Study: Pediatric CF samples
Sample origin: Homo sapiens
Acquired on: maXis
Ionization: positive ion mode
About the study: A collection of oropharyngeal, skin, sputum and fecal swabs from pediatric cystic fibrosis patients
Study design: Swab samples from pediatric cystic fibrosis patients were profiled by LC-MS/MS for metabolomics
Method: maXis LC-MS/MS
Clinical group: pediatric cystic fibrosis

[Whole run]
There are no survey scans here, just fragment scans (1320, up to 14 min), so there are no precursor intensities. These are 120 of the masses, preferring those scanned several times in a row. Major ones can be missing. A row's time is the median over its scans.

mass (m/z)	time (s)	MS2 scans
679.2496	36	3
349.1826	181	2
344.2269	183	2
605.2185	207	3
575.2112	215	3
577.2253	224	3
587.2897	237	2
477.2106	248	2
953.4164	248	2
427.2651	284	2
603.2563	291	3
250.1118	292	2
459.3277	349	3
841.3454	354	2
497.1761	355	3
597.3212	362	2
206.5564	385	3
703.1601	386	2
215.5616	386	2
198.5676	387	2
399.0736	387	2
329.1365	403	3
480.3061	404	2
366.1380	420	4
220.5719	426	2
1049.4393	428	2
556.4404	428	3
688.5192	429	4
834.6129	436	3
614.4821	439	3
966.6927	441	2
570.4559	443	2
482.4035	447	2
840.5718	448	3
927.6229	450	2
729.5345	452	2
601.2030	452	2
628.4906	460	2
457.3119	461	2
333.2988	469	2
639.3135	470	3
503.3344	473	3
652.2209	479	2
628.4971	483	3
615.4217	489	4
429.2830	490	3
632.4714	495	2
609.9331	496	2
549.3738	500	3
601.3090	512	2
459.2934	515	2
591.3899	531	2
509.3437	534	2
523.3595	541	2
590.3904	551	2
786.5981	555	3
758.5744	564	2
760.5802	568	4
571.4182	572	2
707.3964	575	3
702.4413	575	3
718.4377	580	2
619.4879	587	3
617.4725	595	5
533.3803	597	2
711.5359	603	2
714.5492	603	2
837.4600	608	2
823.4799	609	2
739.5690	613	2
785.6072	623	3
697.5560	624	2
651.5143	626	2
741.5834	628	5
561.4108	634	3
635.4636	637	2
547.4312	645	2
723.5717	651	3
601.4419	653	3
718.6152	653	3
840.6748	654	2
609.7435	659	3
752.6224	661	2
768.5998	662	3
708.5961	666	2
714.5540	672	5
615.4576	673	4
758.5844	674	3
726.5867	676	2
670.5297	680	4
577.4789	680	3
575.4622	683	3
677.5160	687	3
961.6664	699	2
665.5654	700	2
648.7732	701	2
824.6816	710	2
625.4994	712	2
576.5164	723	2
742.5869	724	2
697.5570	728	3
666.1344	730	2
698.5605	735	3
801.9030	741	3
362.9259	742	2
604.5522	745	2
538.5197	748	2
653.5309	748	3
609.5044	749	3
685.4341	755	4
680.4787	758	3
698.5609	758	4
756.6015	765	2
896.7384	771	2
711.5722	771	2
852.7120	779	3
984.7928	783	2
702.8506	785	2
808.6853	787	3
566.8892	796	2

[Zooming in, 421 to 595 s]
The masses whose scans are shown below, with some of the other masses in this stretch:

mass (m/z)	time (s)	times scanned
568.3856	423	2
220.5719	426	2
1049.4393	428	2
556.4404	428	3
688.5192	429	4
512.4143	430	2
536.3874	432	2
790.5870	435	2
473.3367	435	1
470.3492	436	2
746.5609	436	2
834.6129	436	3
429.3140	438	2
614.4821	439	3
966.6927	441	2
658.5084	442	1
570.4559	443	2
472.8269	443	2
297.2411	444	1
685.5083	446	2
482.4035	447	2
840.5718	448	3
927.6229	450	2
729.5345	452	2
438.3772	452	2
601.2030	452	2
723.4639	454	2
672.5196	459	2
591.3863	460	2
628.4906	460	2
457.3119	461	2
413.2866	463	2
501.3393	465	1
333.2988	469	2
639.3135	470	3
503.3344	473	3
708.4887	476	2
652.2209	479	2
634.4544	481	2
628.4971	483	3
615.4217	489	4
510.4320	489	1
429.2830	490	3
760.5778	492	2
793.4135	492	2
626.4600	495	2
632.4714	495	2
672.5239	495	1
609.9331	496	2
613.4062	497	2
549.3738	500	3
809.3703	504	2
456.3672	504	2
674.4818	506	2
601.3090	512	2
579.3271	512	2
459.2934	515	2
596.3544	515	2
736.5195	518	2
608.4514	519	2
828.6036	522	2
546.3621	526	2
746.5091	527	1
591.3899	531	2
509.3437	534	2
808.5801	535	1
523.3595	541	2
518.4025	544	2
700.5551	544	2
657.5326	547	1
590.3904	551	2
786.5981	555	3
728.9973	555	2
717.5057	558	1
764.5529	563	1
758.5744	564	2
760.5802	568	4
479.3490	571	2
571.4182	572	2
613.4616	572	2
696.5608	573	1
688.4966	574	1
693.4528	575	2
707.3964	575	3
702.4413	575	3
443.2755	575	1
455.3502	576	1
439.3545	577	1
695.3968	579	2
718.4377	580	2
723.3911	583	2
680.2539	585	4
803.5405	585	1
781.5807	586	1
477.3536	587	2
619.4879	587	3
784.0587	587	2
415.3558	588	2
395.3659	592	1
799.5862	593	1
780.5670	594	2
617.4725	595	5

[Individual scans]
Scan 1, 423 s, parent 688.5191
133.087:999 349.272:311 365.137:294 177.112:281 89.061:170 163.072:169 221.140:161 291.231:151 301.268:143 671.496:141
The ion is C34H74NO12+.

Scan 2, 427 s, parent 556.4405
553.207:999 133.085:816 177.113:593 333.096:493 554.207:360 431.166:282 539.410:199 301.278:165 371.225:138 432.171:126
Likely formula C28H58O9 ([M+NH4]+, ion C28H62NO9+). Some main peaks are unassigned, so the spectrum may be mixed.

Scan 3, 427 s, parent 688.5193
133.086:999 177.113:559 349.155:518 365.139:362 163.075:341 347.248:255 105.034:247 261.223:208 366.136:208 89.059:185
The ion is C34H74NO12+. This scan alone may not settle the call.

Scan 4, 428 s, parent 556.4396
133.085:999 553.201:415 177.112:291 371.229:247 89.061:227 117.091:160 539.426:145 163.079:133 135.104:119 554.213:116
Likely formula C28H58O9 ([M+NH4]+, ion C28H62NO9+).
Peak formulas, by exact mass: 177.112 C8H17O4+ | 133.085 C6H13O3+ | 117.091 C6H13O2+
Structure candidates for C28H58O9 [M+NH4]+, most likely first: Octaethylene glycol monododecyl ether, CCCCCCCCCCCCOCCOCCOCCOCCOCCOCCOCCOCCO: 0.50 | CCCCCCOCCOCCOCCOCCOCCOCCOCCOCCOCCCCCC: 0.03 | not listed: 0.47

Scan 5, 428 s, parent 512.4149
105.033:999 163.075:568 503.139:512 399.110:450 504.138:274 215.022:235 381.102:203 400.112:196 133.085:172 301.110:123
Likely formula C26H54O8 ([M+NH4]+, ion C26H58NO8+).

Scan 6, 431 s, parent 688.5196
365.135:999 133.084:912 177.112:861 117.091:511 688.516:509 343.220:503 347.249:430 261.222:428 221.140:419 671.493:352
The ion is C34H74NO12+. This scan alone may not settle the call.

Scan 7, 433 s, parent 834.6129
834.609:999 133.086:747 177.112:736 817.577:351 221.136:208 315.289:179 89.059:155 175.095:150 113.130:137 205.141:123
Tentative composition C41H88NO15+.
Peak formulas, by exact mass: 834.609 precursor | 315.289 C19H39O3+ | 177.112 C8H17O4+ | 175.095 C8H15O4+ | 133.086 C6H13O3+ | 89.059 C4H9O2+
Structure candidates for C41H84O15 [M+NH4]+, most likely first: CCCCCCCCCCCCCOCCOCCOCCOCCOCCOCCOCCOCCOCCOCCOCCOCCOCCOCCO: 0.33 | CC(C)CCCCCCCCCCOCCOCCOCCOCCOCCOCCOCCOCCOCCOCCOCCOCCOCCOCCO: 0.08 | not listed: 0.59

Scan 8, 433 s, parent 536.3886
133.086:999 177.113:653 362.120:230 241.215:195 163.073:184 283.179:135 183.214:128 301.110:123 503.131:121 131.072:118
Low-mass fragments fit 133.086 C6H13O3+. Commonly read as 133.086 (polyethylene glycol unit), though other structures fit.

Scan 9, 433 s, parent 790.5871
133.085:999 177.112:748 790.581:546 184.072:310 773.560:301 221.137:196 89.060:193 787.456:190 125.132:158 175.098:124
Losses from the precursor: NH3 to 773.560. Low-mass fragments fit 125.132 C9H17+, 89.060 C4H9O2+. Commonly read as 89.060 (polyethylene glycol unit), though other structures fit.

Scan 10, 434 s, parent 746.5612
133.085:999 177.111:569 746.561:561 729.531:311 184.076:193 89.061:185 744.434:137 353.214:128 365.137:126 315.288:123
Tentative composition C37H80NO13+.
Peak formulas, by exact mass: 746.561 precursor | 729.531 C37H77O13+ (loss of NH3) | 315.288 C19H39O3+ | 184.076 C12H10NO+ | 177.111 C8H17O4+ | 133.085 C6H13O3+
Structure candidates for C37H76O13 [M+NH4]+, most likely first: CCCCCCCCCCCCCOCCOCCOCCOCCOCCOCCOCCOCCOCCOCCOCCOCCO: 0.28 | CC(C)CCCCCCCCCCOCCOCCOCCOCCOCCOCCOCCOCCOCCOCCOCCOCCO: 0.04 | CCCCCCC(CCCCC)COCCOCCOCCOCCOCCOCCOCCOCCOCCOCCOCCOCCO: 0.03 | not listed: 0.65

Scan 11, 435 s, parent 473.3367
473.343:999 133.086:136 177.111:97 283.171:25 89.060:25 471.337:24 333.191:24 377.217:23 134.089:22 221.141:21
Low-mass fragments fit 133.086 C6H13O3+, 89.060 C4H9O2+. Commonly read as 133.086 (polyethylene glycol unit), 89.060 (polyethylene glycol unit), though other structures fit.

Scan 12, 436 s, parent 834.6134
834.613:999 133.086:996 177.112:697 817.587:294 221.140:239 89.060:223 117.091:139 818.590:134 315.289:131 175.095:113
Tentative composition C41H88NO15+.
Peak formulas, by exact mass: 834.613 precursor | 817.587 C41H85O15+ (loss of NH3) | 315.289 C19H39O3+ | 221.140 C13H19NO2+• | 177.112 C8H17O4+ | 133.086 C6H13O3+ | 117.091 C6H13O2+ | 89.060 C4H9O2+

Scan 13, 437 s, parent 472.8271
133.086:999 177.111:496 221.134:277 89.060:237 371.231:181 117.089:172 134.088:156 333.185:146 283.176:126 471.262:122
Low-mass fragments fit 89.060 C4H9O2+. Commonly read as 89.060 (polyethylene glycol unit), though other structures fit.

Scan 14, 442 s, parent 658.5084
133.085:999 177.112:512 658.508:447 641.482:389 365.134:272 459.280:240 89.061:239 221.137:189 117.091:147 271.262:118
Likely formula C33H68O11 ([M+NH4]+, ion C33H72NO11+).
Peak formulas, by exact mass: 658.508 precursor | 641.482 C33H69O11+ (loss of NH3) | 459.280 C20H43O11+ | 271.262 C17H35O2+ | 221.137 C10H21O5+ | 177.112 C8H17O4+ | 133.085 C6H13O3+ | 117.091 C6H13O2+
Structure candidates for C33H68O11 [M+NH4]+, most likely first: C13-Alcohol-10-ethoxylate, CCCCCCCCCCCCCOCCOCCOCCOCCOCCOCCOCCOCCOCCOCCO: 0.18 | CC(C)CCCCCCCCCCOCCOCCOCCOCCOCCOCCOCCOCCOCCOCCO: 0.07 | not listed: 0.75

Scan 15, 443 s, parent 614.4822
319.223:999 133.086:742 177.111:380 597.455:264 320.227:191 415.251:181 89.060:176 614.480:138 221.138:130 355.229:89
Likely formula C31H64O10 ([M+NH4]+, ion C31H68NO10+). Likely class: Organooxygen compounds.
Peak formulas, by exact mass: 614.480 precursor | 597.455 C31H65O10+ (loss of NH3) | 415.251 C18H39O10+ | 221.138 C10H21O5+ | 177.111 C8H17O4+ | 133.086 C6H13O3+ | 89.060 C4H9O2+
Structure candidates for C31H64O10 [M+NH4]+, most likely first: CCCCCCCCCCCCCOCCOCCOCCOCCOCCOCCOCCOCCOCCO: 0.16 | CC(C)CCCCCCCCCCOCCOCCOCCOCCOCCOCCOCCOCCOCCO: 0.05 | not listed: 0.79

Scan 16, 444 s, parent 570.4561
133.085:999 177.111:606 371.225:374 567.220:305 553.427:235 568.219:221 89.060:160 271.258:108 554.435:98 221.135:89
Tentatively CCCCCCCCCCCCCOCCOCCOCCOCCOCCOCCOCCOCCO or a related isomer (C29H60O9, [M+NH4]+).
Peak formulas, by exact mass: 553.427 C29H61O9+ (loss of NH3) | 371.225 C16H35O9+ | 177.111 C8H17O4+ | 133.085 C6H13O3+ | 89.060 C4H9O2+
Structure candidates for C29H60O9 [M+NH4]+, most likely first: CCCCCCCCCCCCCOCCOCCOCCOCCOCCOCCOCCOCCO: 0.41 | CC(C)CCCCCCCCCCOCCOCCOCCOCCOCCOCCOCCOCCO: 0.05 | not listed: 0.54

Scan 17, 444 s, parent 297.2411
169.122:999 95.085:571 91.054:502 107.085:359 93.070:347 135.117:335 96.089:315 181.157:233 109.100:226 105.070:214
The ion is C18H33O3+.
Peak formulas, by exact mass: 169.122 C10H17O2+ | 135.117 C10H15+ | 107.085 C8H11+ | 105.070 C8H9+ | 95.085 C7H11+ | 93.070 C7H9+ | 91.054 C7H7+

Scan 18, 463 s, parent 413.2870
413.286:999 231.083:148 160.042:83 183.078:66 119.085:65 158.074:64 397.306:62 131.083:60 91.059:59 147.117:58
Low-mass fragments fit 147.117 C11H15+, 119.085 C9H11+.

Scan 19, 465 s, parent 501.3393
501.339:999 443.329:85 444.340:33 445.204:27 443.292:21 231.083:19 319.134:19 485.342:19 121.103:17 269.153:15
Tentative composition C25H50NaO8+. This spectrum alone may not be enough to confirm it.

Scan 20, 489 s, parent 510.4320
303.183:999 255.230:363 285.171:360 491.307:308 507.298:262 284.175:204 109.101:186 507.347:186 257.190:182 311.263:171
Low-mass fragments fit 109.101 C8H13+.

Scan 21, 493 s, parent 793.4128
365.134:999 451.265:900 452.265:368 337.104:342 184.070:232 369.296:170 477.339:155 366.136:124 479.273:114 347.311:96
No annotation.

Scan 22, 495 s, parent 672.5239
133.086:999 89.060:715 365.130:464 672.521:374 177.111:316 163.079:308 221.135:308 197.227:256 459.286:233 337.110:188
Likely formula C34H70O11 ([M+NH4]+, ion C34H74NO11+).

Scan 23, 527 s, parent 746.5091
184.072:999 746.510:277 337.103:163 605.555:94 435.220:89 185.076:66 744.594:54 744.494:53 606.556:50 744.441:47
Tentative composition C43H73NO7P+. Likely class: Glycerophospholipids.
Peak formulas, by exact mass: 746.510 precursor | 606.556 C42H72NO+ | 184.072 C5H15NO4P+

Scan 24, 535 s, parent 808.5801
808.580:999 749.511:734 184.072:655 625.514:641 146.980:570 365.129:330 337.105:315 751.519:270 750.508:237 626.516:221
Likely formula C44H84NO8P ([M+Na]+, ion C44H84NNaO8P+).
Peak formulas, by exact mass: 751.519 C41H77NaO8P+ (loss of C3H7N) | 749.511 C41H75NaO8P+ (loss of C3H9N)

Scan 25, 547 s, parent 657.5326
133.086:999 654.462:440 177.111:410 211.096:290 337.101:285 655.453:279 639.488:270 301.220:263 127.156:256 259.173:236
Low-mass fragments fit 133.086 C6H13O3+. Commonly read as 133.086 (polyethylene glycol unit), though other structures fit.

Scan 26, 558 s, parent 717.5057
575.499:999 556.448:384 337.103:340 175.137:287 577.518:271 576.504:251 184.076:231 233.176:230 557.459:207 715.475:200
Tentative composition C39H74O9P+.

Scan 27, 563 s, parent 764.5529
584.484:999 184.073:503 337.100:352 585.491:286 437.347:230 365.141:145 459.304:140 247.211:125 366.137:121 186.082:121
Level 3: PC O-36:6 | C44H78NO7P | [M+H]+.
Peak formulas, by exact mass: 585.491 C41H63NO+• | 184.073 C5H15NO4P+

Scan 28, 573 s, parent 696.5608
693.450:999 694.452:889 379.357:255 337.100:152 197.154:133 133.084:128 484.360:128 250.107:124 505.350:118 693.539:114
Unassigned.

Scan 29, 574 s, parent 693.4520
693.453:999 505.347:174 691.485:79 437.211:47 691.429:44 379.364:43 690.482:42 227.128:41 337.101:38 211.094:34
Tentative composition C37H66NaO10+. Another ion of the same compound would help confirm this.

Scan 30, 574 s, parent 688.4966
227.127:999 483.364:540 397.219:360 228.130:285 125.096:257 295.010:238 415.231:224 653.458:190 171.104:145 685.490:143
Tentative composition C37H70NO10+.
Peak formulas, by exact mass: 653.458 C37H65O9+ (loss of H2O + NH3) | 483.364 C28H51O6+ | 415.231 C21H35O8+ | 227.127 C12H19O4+ | 171.104 C12H13N+• | 125.096 C8H13O+

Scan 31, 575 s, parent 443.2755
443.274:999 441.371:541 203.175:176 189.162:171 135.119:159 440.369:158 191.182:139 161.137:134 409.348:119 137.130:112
Tentative composition C25H40NaO5+.

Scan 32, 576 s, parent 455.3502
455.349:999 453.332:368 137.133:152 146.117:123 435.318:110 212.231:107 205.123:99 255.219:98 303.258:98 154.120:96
Tentative composition C30H47O3+.

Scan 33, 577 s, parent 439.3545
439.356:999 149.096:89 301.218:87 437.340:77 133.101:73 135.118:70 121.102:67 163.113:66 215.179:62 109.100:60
The ion is C30H47O2+.

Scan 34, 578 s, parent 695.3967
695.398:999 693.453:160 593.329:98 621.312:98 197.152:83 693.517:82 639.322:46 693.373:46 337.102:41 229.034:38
No confident match or formula.

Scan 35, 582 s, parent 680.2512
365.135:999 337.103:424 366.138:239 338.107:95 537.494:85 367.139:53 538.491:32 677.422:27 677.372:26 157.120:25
Tentative formulas, best first: C30H43NNaO15+, score 0.12.

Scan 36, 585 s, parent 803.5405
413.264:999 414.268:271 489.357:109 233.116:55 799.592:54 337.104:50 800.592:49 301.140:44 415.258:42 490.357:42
The ion is C48H76NaO8+.
Peak formulas, by exact mass: 489.357 C30H49O5+ | 415.258 C27H36NaO2+ | 413.264 C24H38NaO4+ | 337.104 C18H18NaO5+ | 301.140 C16H22NaO4+ | 233.116 C14H17O3+

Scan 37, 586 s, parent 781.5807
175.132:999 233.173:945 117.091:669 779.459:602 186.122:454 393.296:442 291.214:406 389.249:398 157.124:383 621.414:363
Low-mass fragments fit 117.091 C6H13O2+.

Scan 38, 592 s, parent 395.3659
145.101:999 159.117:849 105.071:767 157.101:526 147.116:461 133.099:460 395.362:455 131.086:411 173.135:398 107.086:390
The ion is C29H47+.
Peak formulas, by exact mass: 395.362 precursor | 159.117 C12H15+ | 157.101 C12H13+ | 147.116 C11H15+ | 145.101 C11H13+ | 131.086 C10H11+ | 107.086 C8H11+

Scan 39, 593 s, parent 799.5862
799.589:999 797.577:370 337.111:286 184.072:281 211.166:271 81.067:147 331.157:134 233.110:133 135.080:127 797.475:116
Low-mass fragments fit 135.080 C9H11O+.

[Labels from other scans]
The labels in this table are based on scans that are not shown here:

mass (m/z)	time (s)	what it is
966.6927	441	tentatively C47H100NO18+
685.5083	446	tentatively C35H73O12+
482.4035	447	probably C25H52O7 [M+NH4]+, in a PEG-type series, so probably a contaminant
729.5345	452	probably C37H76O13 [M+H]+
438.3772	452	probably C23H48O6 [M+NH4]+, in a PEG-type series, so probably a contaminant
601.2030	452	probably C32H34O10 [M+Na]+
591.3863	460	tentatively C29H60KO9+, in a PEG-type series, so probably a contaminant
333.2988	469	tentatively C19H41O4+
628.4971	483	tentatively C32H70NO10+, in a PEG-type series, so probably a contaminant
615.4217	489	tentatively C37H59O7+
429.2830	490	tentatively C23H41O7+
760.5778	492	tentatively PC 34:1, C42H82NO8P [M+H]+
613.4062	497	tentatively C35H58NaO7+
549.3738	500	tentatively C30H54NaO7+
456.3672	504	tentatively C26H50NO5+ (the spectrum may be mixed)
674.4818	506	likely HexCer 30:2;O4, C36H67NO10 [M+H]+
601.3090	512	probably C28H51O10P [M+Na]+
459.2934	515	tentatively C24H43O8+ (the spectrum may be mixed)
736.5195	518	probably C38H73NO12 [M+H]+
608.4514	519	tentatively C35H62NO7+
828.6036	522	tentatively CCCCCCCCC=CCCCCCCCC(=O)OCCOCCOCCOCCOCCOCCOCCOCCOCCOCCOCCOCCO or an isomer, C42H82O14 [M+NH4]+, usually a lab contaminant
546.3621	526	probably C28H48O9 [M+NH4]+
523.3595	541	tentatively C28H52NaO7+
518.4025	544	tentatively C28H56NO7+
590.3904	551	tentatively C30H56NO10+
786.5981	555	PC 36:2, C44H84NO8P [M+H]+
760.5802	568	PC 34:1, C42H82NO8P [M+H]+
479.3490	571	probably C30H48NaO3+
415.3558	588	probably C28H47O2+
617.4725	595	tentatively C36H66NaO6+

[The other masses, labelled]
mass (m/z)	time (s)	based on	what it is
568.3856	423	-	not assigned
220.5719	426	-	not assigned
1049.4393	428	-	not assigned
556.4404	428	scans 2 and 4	probably C28H58O9 [M+NH4]+ (the spectrum may be mixed)
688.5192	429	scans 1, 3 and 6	probably C34H74NO12+
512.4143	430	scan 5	probably C26H54O8 [M+NH4]+
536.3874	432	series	likely an ethoxylated polymer, in a series 44.026 Da apart in neutral mass
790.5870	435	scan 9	not assigned
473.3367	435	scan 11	not assigned
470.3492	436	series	likely an ethoxylated polymer, in a series 44.026 Da apart in neutral mass
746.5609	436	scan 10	tentatively C37H80NO13+
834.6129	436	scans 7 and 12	tentatively C41H88NO15+
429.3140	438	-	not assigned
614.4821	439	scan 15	probably C31H64O10 [M+NH4]+, in a PEG-type series, so probably a contaminant
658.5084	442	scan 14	probably C33H68O11 [M+NH4]+, in a PEG-type series, so probably a contaminant
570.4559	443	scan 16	tentatively CCCCCCCCCCCCCOCCOCCOCCOCCOCCOCCOCCOCCO or an isomer, C29H60O9 [M+NH4]+, usually a lab contaminant
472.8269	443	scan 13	not assigned
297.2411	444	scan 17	C18H33O3+
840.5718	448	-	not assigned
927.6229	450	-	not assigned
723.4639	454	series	likely an ethoxylated polymer, in a series 44.026 Da apart in neutral mass
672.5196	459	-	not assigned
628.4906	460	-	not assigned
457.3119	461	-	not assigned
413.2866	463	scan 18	not assigned
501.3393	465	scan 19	tentatively C25H50NaO8+
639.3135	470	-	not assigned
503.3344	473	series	likely an ethoxylated polymer, in a series 44.026 Da apart in neutral mass
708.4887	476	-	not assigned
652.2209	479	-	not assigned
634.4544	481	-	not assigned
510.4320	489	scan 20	not assigned
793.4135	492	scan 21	not assigned
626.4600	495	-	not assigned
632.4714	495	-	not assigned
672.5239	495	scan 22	probably C34H70O11 [M+NH4]+, in a PEG-type series, so probably a contaminant
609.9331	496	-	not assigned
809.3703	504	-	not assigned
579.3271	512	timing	probably [M+H]+ of the molecule that gives 601.3090 (C28H51O10P)
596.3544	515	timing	probably [M+NH4]+ of the molecule that gives 601.3090 (C28H51O10P)
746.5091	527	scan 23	tentatively C43H73NO7P+
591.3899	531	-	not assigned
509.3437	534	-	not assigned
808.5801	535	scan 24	probably C44H84NO8P [M+Na]+
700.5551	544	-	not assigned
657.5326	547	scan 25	not assigned
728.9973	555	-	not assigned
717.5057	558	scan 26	tentatively C39H74O9P+
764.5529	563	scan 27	PC O-36:6, C44H78NO7P [M+H]+
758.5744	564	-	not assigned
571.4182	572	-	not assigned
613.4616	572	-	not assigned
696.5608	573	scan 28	not assigned
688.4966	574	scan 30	tentatively C37H70NO10+
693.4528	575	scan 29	tentatively C37H66NaO10+
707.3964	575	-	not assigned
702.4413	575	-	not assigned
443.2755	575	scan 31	tentatively C25H40NaO5+
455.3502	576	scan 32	tentatively C30H47O3+
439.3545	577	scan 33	probably C30H47O2+
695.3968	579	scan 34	not assigned
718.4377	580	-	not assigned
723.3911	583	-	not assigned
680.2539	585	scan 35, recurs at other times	not assigned (perhaps background, or a peak's tail)
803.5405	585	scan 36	C48H76NaO8+
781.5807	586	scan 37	not assigned
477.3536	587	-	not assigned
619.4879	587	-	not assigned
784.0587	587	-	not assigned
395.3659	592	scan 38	C29H47+
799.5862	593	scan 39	not assigned
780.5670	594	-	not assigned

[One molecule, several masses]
- At 512 s, 3 masses probably come from one molecule, C28H51O10P: 601.3090 [M+Na]+, 579.3271 [M+H]+ and 596.3544 [M+NH4]+.